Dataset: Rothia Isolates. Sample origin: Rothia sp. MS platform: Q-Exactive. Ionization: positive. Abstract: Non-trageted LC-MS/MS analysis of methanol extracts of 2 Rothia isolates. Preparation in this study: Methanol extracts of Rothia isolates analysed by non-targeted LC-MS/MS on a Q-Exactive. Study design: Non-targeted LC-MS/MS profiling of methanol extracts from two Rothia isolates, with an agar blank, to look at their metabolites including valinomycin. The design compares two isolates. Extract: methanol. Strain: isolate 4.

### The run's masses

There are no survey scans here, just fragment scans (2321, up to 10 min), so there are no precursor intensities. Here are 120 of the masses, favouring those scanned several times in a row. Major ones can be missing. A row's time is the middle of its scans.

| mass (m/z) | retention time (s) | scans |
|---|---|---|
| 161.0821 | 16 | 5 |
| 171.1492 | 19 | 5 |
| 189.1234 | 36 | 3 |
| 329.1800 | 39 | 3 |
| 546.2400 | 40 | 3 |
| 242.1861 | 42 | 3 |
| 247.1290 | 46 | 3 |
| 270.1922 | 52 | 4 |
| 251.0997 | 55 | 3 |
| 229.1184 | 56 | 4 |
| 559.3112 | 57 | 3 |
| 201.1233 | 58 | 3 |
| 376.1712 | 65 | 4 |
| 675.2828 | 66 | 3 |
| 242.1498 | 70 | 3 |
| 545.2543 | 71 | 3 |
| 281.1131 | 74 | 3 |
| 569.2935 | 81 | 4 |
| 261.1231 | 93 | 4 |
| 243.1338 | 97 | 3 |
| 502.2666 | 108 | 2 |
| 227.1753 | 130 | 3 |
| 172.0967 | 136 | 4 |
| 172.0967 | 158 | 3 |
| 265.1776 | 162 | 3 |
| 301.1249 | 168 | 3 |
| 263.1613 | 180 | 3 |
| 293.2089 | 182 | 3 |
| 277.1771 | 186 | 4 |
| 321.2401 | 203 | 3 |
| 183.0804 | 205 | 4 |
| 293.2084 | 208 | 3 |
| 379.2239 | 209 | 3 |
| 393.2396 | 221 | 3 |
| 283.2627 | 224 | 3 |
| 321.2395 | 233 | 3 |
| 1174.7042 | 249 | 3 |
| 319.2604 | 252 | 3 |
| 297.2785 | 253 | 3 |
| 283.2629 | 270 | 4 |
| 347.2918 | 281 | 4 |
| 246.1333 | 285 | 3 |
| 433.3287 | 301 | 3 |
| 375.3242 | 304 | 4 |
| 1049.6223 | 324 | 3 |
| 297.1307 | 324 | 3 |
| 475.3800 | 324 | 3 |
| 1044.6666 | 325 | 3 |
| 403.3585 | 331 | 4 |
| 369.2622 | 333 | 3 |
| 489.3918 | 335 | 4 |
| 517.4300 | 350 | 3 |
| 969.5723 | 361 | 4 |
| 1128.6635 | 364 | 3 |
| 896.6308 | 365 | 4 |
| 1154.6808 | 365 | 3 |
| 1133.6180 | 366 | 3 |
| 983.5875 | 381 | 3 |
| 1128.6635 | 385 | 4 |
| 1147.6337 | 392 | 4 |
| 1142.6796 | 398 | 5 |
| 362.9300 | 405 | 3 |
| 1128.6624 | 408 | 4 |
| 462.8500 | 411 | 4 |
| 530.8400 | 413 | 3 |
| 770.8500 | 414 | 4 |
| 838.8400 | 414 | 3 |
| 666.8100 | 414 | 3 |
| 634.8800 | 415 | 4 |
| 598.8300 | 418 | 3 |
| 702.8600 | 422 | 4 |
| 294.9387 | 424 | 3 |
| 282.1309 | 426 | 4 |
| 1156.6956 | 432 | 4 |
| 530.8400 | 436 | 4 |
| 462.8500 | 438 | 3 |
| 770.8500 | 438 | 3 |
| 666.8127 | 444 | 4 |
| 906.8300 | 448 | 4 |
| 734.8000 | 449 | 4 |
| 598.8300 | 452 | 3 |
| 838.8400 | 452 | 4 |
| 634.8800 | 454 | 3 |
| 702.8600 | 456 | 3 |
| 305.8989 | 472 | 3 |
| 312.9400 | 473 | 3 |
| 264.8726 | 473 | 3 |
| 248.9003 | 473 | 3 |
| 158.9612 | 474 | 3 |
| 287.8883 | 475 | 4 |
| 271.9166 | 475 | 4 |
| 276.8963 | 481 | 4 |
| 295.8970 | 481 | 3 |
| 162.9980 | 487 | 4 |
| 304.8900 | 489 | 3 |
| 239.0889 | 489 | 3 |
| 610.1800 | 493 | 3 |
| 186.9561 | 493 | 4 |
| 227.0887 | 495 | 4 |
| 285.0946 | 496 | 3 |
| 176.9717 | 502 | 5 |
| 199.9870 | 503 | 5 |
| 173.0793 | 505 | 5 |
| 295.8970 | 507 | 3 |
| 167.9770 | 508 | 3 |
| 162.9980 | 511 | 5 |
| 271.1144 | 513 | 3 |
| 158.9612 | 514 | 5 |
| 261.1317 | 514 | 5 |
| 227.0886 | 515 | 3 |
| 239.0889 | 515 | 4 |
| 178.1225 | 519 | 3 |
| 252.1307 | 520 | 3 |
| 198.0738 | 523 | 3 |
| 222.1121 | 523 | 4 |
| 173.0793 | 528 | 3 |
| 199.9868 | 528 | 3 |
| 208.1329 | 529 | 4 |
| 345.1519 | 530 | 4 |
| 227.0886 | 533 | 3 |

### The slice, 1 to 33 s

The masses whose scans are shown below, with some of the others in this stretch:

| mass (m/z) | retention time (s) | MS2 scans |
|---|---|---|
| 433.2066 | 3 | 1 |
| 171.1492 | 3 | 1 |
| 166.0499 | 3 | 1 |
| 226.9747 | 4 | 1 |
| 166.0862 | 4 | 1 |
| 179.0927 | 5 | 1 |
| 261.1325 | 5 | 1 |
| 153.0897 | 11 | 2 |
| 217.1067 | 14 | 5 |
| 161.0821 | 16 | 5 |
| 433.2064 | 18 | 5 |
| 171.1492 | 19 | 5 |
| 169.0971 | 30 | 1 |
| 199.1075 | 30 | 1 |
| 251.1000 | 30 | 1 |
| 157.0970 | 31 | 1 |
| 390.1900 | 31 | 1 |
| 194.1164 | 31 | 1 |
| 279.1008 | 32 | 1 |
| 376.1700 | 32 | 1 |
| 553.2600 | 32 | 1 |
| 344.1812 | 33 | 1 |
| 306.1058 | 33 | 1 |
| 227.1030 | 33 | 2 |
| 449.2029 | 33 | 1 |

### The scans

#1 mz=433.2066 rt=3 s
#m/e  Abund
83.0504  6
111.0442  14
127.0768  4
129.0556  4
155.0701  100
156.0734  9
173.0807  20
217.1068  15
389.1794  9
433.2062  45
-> [M+H]+ of C20H32O10; a weak lead is 1,4,7,14,17,20-hexaoxacyclohexacosane-8,13,21,26-tetrone, O=C1CCCCC(=O)OCCOCCOC(=O)CCCCC(=O)OCCOCCO1 or something close to it.
Peak formulas, by exact mass:
  433.2062 = precursor
  389.1794 = C18H29O9+ loss of C2H4O
  217.1068 = C10H17O5+
  173.0807 = C8H13O4+
  155.0701 = C8H11O3+
  129.0556 = C6H9O3+
  111.0442 = C6H7O2+
Candidates for C20H32O10 [M+H]+, with the chance of each:
  1,4,7,14,17,20-hexaoxacyclohexacosane-8,13,21,26-tetrone, O=C1CCCCC(=O)OCCOCCOC(=O)CCCCC(=O)OCCOCCO1 39%
  none of these 61%

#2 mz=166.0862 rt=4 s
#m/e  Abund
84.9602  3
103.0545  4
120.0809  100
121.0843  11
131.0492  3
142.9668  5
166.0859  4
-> Ion formula C9H12NO2+; adduct and structure open.
Peak formulas, by exact mass:
  166.0859 = precursor
  120.0809 = C8H10N+ loss of CH2O2

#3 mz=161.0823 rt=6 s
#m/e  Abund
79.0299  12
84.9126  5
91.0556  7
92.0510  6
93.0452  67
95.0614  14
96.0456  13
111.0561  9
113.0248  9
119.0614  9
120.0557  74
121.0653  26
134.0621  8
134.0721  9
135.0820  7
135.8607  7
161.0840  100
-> Losses from the precursor: HCN to 134.0721. Fragments with one fitting formula: 121.0653 C8H9O+, 120.0557 C6H6N3+, 93.0452 C5H5N2+.

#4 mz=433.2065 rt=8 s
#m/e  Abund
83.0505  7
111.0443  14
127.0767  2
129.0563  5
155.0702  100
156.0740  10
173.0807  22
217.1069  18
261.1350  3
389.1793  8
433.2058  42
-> [M+H]+ of C20H32O10; a weak lead is 1,4,7,14,17,20-hexaoxacyclohexacosane-8,13,21,26-tetrone, O=C1CCCCC(=O)OCCOCCOC(=O)CCCCC(=O)OCCOCCO1 or something close to it. Class: Carboxylic acids and derivatives.
Peak formulas, by exact mass:
  433.2058 = precursor
  389.1793 = C18H29O9+ loss of C2H4O
  217.1069 = C10H17O5+
  173.0807 = C8H13O4+
  155.0702 = C8H11O3+
  111.0443 = C6H7O2+
Candidates for C20H32O10 [M+H]+, with the chance of each:
  1,4,7,14,17,20-hexaoxacyclohexacosane-8,13,21,26-tetrone, O=C1CCCCC(=O)OCCOCCOC(=O)CCCCC(=O)OCCOCCO1 39%
  none of these 61%

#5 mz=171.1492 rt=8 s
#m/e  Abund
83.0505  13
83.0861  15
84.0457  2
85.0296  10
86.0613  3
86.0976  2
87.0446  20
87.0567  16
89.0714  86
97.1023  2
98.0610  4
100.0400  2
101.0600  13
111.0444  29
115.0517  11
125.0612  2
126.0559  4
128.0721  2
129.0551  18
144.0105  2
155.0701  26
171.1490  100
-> Best ion formula, uncertain: C9H19N2O+.

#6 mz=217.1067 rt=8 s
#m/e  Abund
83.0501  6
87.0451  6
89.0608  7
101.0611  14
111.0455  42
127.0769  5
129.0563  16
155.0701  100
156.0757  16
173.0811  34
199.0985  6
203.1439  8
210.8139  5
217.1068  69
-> Best ion formula, uncertain: C10H17O5+. The call may need more than this one scan.
Peak formulas, by exact mass:
  217.1068 = precursor
  173.0811 = C8H13O4+ loss of C2H4O
  155.0701 = C8H11O3+ loss of C2H6O2
  83.0501 = C5H7O+ loss of C5H10O4
Candidates, with the chance of each:
  Lactone G (AA-DEG), O=C1CCCCC(=O)OCCOCCO1 as [M+H]+ 27%
  bis(2-hydroxyethyl) hexanedioate, O=C(CCCCC(=O)OCCO)OCCO as [M+H-H2O]+ 11%
  none of these 62%

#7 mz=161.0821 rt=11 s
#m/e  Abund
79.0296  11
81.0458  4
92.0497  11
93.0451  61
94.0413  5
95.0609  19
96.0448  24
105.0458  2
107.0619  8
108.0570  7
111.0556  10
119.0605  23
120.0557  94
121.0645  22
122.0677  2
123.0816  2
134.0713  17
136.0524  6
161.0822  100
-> Ion formula C8H9N4+; adduct and structure open.
Peak formulas, by exact mass:
  161.0822 = precursor
  134.0713 = C7H8N3+ loss of HCN
  121.0645 = C6H7N3+•
  120.0557 = C6H6N3+ loss of C2H3N
  119.0605 = C7H7N2+ loss of CH2N2
  95.0609 = C5H7N2+ loss of C3H2N2
  93.0451 = C5H5N2+ loss of C3H4N2
  92.0497 = C6H6N+ loss of C2H3N3
  79.0296 = C4H3N2+ loss of C4H6N2

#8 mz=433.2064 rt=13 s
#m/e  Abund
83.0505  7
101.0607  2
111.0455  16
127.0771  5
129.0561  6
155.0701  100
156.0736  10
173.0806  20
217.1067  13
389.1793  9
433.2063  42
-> [M+H]+ of C20H32O10; a weak lead is 1,4,7,14,17,20-hexaoxacyclohexacosane-8,13,21,26-tetrone, O=C1CCCCC(=O)OCCOCCOC(=O)CCCCC(=O)OCCOCCO1 or something close to it. Class: Carboxylic acids and derivatives.
Peak formulas, by exact mass:
  433.2063 = precursor
  389.1793 = C18H29O9+ loss of C2H4O
  217.1067 = C10H17O5+
  173.0806 = C8H13O4+
  155.0701 = C8H11O3+
Candidates for C20H32O10 [M+H]+, with the chance of each:
  1,4,7,14,17,20-hexaoxacyclohexacosane-8,13,21,26-tetrone, O=C1CCCCC(=O)OCCOCCOC(=O)CCCCC(=O)OCCOCCO1 39%
  none of these 61%

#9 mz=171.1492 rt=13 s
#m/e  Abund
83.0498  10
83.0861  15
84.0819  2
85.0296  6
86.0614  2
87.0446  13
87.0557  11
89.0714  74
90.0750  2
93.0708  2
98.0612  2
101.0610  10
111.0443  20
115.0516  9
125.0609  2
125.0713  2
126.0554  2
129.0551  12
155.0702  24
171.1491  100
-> Best ion formula, uncertain: C9H19N2O+.
Peak formulas, by exact mass:
  171.1491 = precursor
  89.0714 = C3H9N2O+ loss of C6H10
  87.0557 = C3H7N2O+ loss of C6H12
  83.0861 = C6H11+ loss of C3H8N2O
  83.0498 = C5H7O+ loss of C4H12N2
Candidates for C9H18N2O [M+H]+, with the chance of each:
  2-amino-N-cyclohexylpropanamide, CC(N)C(=O)NC1CCCCC1 8%
  3-Cyclohexyl-1,1-dimethylurea, CN(C)C(=O)NC1CCCCC1 6%
  none of these 86%

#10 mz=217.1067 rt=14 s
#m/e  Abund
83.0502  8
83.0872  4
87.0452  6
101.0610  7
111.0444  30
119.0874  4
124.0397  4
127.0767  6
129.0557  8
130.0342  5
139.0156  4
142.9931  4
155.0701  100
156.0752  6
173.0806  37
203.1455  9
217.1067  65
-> Best ion formula, uncertain: C10H17O5+. The call may need more than this one scan.
Peak formulas, by exact mass:
  217.1067 = precursor
  173.0806 = C8H13O4+ loss of C2H4O
  155.0701 = C8H11O3+ loss of C2H6O2
  111.0444 = C6H7O2+ loss of C4H10O3
Candidates, with the chance of each:
  Lactone G (AA-DEG), O=C1CCCCC(=O)OCCOCCO1 as [M+H]+ 27%
  bis(2-hydroxyethyl) hexanedioate, O=C(CCCCC(=O)OCCO)OCCO as [M+H-H2O]+ 11%
  none of these 62%

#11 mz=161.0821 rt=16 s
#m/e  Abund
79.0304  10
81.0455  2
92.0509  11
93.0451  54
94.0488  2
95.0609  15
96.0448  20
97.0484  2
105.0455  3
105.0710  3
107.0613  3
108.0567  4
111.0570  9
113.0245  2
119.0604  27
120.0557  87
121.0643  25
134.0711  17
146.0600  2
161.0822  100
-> Ion formula C8H9N4+; adduct and structure open. A better scan would help confirm this.
Peak formulas, by exact mass:
  161.0822 = precursor
  134.0711 = C7H8N3+ loss of HCN
  121.0643 = C6H7N3+•
  120.0557 = C6H6N3+ loss of C2H3N
  119.0604 = C7H7N2+ loss of CH2N2
  95.0609 = C5H7N2+ loss of C3H2N2
  93.0451 = C5H5N2+ loss of C3H4N2

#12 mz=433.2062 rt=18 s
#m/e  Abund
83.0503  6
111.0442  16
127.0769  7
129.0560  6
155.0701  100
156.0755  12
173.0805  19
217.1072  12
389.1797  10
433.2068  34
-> [M+H]+ of C20H32O10; a weak lead is 1,4,7,14,17,20-hexaoxacyclohexacosane-8,13,21,26-tetrone, O=C1CCCCC(=O)OCCOCCOC(=O)CCCCC(=O)OCCOCCO1 or something close to it.
Peak formulas, by exact mass:
  433.2068 = precursor
  389.1797 = C18H29O9+ loss of C2H4O
  217.1072 = C10H17O5+
  173.0805 = C8H13O4+
  155.0701 = C8H11O3+
  111.0442 = C6H7O2+
Candidates for C20H32O10 [M+H]+, with the chance of each:
  1,4,7,14,17,20-hexaoxacyclohexacosane-8,13,21,26-tetrone, O=C1CCCCC(=O)OCCOCCOC(=O)CCCCC(=O)OCCOCCO1 39%
  none of these 61%

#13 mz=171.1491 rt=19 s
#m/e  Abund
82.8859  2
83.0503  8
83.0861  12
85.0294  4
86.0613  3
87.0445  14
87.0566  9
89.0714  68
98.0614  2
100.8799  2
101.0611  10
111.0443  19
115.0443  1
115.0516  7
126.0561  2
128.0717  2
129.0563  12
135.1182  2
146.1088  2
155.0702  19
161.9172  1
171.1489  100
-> Best ion formula, uncertain: C9H19N2O+.

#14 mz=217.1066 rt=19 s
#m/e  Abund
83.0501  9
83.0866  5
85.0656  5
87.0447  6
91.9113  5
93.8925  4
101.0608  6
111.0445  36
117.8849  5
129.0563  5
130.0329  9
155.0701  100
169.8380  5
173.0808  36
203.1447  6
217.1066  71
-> Best ion formula, uncertain: C10H17O5+. The call may need more than this one scan.
Peak formulas, by exact mass:
  217.1066 = precursor
  173.0808 = C8H13O4+ loss of C2H4O
  155.0701 = C8H11O3+ loss of C2H6O2
  111.0445 = C6H7O2+ loss of C4H10O3
  87.0447 = C4H7O2+ loss of C6H10O3
  85.0656 = C5H9O+ loss of C5H8O4
  83.0501 = C5H7O+ loss of C5H10O4
Candidates, with the chance of each:
  Lactone G (AA-DEG), O=C1CCCCC(=O)OCCOCCO1 as [M+H]+ 27%
  bis(2-hydroxyethyl) hexanedioate, O=C(CCCCC(=O)OCCO)OCCO as [M+H-H2O]+ 11%
  none of these 62%

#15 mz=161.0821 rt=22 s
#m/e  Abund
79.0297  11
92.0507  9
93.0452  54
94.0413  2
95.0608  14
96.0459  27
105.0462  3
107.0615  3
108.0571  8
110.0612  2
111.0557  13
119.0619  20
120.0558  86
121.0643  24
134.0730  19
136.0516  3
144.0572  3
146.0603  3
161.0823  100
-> Ion formula C8H9N4+; adduct and structure open. A better scan would help confirm this.
Peak formulas, by exact mass:
  161.0823 = precursor
  121.0643 = C6H7N3+•
  120.0558 = C6H6N3+ loss of C2H3N
  95.0608 = C5H7N2+ loss of C3H2N2
  93.0452 = C5H5N2+ loss of C3H4N2
  79.0297 = C4H3N2+ loss of C4H6N2

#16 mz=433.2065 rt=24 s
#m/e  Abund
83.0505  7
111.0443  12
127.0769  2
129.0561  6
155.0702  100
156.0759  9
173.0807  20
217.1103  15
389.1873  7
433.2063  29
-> Tentatively Lactone G (AA-DEG), O=C1CCCCC(=O)OCCOCCO1 (C10H16O5, [2M+H]+). This ion alone may not settle the call.
Peak formulas, by exact mass:
  433.2063 = precursor
  173.0807 = C8H13O4+
  155.0702 = C8H11O3+
  111.0443 = C6H7O2+

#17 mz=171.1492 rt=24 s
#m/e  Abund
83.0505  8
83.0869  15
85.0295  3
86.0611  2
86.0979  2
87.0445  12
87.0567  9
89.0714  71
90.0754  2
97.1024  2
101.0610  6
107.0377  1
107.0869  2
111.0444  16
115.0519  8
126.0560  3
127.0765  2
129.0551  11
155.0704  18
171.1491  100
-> Best ion formula, uncertain: C9H19N2O+. A better scan would help confirm this.

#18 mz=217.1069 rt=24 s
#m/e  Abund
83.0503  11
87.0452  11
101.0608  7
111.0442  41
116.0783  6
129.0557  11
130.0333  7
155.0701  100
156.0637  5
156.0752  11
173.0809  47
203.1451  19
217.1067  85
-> Best ion formula, uncertain: C10H17O5+. The call may need more than this one scan.
Peak formulas, by exact mass:
  217.1067 = precursor
  173.0809 = C8H13O4+ loss of C2H4O
  155.0701 = C8H11O3+ loss of C2H6O2
  111.0442 = C6H7O2+ loss of C4H10O3
Candidates, with the chance of each:
  Lactone G (AA-DEG), O=C1CCCCC(=O)OCCOCCO1 as [M+H]+ 27%
  bis(2-hydroxyethyl) hexanedioate, O=C(CCCCC(=O)OCCO)OCCO as [M+H-H2O]+ 11%
  none of these 62%

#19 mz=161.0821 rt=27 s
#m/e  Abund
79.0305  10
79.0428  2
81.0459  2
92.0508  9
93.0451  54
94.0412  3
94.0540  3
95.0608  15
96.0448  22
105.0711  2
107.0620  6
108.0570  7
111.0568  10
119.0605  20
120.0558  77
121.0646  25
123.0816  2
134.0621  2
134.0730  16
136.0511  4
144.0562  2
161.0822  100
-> Ion formula C8H9N4+; adduct and structure open.
Peak formulas, by exact mass:
  161.0822 = precursor
  120.0558 = C6H6N3+ loss of C2H3N
  119.0605 = C7H7N2+ loss of CH2N2
  95.0608 = C5H7N2+ loss of C3H2N2
  93.0451 = C5H5N2+ loss of C3H4N2

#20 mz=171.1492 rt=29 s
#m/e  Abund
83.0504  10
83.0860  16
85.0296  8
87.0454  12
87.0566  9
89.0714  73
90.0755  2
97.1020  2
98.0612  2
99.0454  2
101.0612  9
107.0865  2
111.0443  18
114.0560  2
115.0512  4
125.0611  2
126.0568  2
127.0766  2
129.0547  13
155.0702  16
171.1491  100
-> Best ion formula, uncertain: C9H19N2O+. May be an in-source fragment.

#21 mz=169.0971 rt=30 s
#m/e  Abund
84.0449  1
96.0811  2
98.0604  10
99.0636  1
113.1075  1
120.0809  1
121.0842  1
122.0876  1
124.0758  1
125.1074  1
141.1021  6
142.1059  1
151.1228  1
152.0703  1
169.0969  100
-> Ion formula C8H13N2O2+; adduct and structure open.
Peak formulas, by exact mass:
  169.0969 = precursor
  152.0703 = C8H10NO2+ loss of NH3
  141.1021 = C7H13N2O+ loss of CO
  125.1074 = C7H13N2+ loss of CO2
  124.0758 = C7H10NO+ loss of CH3NO
  113.1075 = C6H13N2+ loss of C2O2
  98.0604 = C5H8NO+ loss of C3H5NO
  96.0811 = C6H10N+ loss of C2H3NO2
  84.0449 = C4H6NO+ loss of C4H7NO

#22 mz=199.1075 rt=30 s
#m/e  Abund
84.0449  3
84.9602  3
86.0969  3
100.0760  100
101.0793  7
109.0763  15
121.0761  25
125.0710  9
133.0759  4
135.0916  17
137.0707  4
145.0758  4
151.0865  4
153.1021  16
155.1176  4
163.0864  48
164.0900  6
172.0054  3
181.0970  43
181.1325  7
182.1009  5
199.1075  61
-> Ion formula C9H15N2O3+; adduct and structure open. May be an in-source fragment.
Peak formulas, by exact mass:
  199.1075 = precursor
  181.0970 = C9H13N2O2+ loss of H2O
  163.0864 = C9H11N2O+ loss of 2 H2O
  153.1021 = C8H13N2O+ loss of CH2O2
  135.0916 = C8H11N2+ loss of CH2O2 + H2O
  133.0759 = C8H9N2+
  125.0710 = C6H9N2O+ loss of C3H6O2
  121.0761 = C7H9N2+ loss of C2H6O3
  109.0763 = C6H9N2+ loss of C3H6O3
  100.0760 = C5H10NO+ loss of C4H5NO2

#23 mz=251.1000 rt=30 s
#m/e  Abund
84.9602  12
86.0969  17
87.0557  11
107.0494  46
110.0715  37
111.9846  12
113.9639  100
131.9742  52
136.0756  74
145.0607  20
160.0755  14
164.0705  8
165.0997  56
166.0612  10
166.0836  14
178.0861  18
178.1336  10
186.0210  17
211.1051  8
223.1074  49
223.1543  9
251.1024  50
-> Losses from the precursor: C3H2O3 to 165.0997. Fragments with one fitting formula: 145.0607 C5H9N2O3+, 136.0756 C8H10NO+, 110.0715 C5H8N3+, 107.0494 C7H7O+, 87.0557 C3H7N2O+, 86.0969 C5H12N+.

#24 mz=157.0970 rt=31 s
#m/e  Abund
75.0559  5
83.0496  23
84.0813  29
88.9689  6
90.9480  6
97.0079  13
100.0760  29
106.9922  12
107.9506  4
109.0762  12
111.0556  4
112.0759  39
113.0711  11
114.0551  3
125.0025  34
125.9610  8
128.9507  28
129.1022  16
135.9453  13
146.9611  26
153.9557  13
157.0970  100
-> Ion formula C7H13N2O2+; adduct and structure open.
Peak formulas, by exact mass:
  157.0970 = precursor
  129.1022 = C6H13N2O+ loss of CO
  114.0551 = C5H8NO2+ loss of C2H5N
  113.0711 = C5H9N2O+ loss of C2H4O
  112.0759 = C6H10NO+ loss of CH3NO
  111.0556 = C5H7N2O+ loss of C2H6O
  109.0762 = C6H9N2+ loss of CH4O2
  100.0760 = C5H10NO+ loss of C2H3NO
  84.0813 = C5H10N+ loss of C2H3NO2
  83.0496 = C5H7O+ loss of C2H6N2O
  75.0559 = C2H7N2O+ loss of C5H6O

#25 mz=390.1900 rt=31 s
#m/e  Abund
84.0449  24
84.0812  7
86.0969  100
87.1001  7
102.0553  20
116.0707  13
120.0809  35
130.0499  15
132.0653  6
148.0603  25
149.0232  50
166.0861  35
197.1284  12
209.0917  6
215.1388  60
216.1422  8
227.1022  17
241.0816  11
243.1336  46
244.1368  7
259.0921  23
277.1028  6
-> Fragments with one fitting formula: 132.0653 C5H10NO3+, 130.0499 C5H8NO3+, 120.0809 C8H10N+, 116.0707 C5H10NO2+, 102.0553 C4H8NO2+, 86.0969 C5H12N+, 84.0812 C5H10N+, 84.0449 C4H6NO+.

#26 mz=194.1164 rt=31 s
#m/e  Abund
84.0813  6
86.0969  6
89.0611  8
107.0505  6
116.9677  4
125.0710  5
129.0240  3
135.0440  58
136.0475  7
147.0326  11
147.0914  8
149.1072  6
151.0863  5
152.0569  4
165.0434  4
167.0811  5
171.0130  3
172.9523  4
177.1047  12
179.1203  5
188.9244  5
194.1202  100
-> Losses from the precursor: C3H9N to 135.0440. Fragments with one fitting formula: 151.0863 C8H11N2O+, 149.1072 C9H13N2+, 147.0914 C9H11N2+, 125.0710 C6H9N2O+, 86.0969 C5H12N+, 84.0813 C5H10N+.

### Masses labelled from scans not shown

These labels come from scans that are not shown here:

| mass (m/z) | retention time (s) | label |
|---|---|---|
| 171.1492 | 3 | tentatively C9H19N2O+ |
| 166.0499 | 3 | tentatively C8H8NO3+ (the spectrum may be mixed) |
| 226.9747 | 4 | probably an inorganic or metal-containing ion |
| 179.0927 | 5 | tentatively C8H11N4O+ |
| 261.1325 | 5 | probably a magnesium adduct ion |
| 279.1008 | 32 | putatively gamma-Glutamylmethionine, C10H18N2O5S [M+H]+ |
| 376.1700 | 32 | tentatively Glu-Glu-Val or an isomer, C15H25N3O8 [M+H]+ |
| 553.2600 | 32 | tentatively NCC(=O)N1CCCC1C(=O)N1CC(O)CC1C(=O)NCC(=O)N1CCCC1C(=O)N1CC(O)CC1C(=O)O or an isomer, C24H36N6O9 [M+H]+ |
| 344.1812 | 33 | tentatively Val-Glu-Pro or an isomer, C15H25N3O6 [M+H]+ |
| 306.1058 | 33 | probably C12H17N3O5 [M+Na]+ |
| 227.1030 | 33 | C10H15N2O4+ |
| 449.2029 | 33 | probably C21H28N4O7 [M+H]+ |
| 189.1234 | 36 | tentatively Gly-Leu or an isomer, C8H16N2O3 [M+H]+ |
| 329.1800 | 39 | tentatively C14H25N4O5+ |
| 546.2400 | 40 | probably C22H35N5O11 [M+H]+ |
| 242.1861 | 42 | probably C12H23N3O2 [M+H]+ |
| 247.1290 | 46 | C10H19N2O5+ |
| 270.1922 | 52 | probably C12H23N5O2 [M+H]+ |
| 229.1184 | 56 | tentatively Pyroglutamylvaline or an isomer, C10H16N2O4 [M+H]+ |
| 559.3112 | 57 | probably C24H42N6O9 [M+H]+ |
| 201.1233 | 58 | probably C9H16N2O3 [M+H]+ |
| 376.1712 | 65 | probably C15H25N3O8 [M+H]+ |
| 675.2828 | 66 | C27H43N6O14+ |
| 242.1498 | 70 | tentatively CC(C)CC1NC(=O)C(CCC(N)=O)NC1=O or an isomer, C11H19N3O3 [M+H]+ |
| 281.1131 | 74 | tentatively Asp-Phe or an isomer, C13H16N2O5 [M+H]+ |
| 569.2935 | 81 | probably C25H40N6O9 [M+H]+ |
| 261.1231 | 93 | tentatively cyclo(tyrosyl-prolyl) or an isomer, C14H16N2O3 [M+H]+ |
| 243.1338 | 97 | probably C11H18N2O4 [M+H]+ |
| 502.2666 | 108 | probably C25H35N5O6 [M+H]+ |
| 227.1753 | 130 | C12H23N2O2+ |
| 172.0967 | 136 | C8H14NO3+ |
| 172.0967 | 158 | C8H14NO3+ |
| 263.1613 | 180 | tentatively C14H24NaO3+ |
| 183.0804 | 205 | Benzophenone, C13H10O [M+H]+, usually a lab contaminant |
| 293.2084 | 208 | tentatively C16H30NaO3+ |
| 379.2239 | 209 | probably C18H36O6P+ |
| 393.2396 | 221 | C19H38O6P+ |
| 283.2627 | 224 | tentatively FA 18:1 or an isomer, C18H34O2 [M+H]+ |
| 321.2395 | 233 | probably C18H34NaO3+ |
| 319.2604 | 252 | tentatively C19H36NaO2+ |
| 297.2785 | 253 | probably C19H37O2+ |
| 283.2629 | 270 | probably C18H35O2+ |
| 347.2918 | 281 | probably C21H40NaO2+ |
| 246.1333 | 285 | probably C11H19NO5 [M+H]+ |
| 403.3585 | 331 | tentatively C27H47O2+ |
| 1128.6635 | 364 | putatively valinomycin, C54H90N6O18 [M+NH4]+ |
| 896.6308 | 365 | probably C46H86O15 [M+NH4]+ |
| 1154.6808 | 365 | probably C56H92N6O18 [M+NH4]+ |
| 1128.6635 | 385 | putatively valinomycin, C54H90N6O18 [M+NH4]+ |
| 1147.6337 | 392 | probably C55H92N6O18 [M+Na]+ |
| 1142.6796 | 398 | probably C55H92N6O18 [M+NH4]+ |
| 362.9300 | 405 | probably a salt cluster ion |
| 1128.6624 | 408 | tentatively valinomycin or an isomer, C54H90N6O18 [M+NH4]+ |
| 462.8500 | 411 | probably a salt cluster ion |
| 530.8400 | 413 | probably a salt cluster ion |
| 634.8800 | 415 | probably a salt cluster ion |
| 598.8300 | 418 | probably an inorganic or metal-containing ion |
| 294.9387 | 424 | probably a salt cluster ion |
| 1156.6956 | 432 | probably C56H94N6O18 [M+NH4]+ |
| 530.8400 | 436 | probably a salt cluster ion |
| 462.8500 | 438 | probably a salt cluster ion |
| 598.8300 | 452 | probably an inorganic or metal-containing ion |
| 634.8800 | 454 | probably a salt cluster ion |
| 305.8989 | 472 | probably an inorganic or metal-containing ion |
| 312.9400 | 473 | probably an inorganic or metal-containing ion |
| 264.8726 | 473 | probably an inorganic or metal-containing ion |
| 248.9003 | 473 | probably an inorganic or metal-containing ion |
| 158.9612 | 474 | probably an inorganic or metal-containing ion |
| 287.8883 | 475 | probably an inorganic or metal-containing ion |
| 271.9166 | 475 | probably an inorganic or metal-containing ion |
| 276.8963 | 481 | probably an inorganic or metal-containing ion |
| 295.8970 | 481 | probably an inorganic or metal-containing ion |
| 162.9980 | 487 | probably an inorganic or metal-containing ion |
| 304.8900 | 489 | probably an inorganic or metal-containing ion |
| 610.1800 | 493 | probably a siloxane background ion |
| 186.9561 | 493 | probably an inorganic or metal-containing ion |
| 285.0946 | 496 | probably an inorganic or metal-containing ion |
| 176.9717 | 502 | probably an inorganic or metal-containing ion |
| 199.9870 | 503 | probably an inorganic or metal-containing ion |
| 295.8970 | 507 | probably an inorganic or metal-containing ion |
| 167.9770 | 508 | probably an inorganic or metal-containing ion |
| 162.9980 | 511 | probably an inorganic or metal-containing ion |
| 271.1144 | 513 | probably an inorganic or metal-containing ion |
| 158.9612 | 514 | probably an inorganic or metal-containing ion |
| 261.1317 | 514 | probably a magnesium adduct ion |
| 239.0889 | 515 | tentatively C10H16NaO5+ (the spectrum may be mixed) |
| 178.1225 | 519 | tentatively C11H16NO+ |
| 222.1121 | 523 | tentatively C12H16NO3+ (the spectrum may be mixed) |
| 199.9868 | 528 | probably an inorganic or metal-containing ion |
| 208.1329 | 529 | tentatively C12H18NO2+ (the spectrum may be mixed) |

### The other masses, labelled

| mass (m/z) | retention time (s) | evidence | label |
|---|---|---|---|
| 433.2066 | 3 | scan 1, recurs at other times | tentatively 1,4,7,14,17,20-hexaoxacyclohexacosane-8,13,21,26-tetrone or an isomer, C20H32O10 [M+H]+, usually a lab contaminant (perhaps background, or a peak's tail) |
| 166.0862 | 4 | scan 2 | C9H12NO2+ |
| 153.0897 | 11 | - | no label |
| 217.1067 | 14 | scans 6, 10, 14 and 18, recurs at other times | tentatively C10H17O5+ (perhaps background, or a peak's tail) |
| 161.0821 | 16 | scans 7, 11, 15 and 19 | C8H9N4+ |
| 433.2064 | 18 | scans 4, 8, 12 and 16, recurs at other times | tentatively 1,4,7,14,17,20-hexaoxacyclohexacosane-8,13,21,26-tetrone or an isomer, C20H32O10 [M+H]+, usually a lab contaminant (perhaps background, or a peak's tail) |
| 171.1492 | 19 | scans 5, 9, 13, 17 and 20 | tentatively C9H19N2O+ |
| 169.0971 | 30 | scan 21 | C8H13N2O2+ |
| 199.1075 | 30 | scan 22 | C9H15N2O3+ |
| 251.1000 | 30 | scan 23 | no label |
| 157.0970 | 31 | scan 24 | C7H13N2O2+ |
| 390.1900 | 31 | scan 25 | no label |
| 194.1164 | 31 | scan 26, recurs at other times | no label (perhaps background, or a peak's tail) |
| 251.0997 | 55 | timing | probably [M+Na]+ of the molecule that gives 229.1184 (tentatively Pyroglutamylvaline or an isomer) |
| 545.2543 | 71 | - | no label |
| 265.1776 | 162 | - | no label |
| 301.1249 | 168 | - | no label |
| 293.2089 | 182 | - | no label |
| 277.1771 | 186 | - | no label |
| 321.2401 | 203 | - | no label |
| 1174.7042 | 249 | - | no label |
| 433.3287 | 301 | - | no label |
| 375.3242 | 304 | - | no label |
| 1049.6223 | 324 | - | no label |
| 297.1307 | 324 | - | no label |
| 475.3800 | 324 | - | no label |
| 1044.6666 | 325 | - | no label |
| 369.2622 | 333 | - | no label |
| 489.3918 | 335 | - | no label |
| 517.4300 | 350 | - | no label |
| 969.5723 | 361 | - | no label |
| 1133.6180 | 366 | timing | probably [M+Na]+ of the molecule that gives 1128.6635 (putatively valinomycin) |
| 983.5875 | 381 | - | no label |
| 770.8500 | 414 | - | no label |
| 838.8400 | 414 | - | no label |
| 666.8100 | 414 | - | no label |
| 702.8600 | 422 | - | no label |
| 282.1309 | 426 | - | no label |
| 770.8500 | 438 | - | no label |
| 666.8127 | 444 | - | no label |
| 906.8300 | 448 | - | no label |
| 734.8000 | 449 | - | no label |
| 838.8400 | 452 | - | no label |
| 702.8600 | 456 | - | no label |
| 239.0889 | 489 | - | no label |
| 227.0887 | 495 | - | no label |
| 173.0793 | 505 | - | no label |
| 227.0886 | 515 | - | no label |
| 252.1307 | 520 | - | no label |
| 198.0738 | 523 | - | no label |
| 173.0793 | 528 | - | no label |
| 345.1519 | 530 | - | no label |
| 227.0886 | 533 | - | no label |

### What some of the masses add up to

- At 56 s, 2 masses probably come from one molecule, tentatively Pyroglutamylvaline or an isomer (C10H16N2O4): 229.1184 [M+H]+ and 251.0997 [M+Na]+.
- At 364 s, 2 masses probably come from one molecule, putatively valinomycin (C54H90N6O18): 1128.6635 [M+NH4]+ and 1133.6180 [M+Na]+.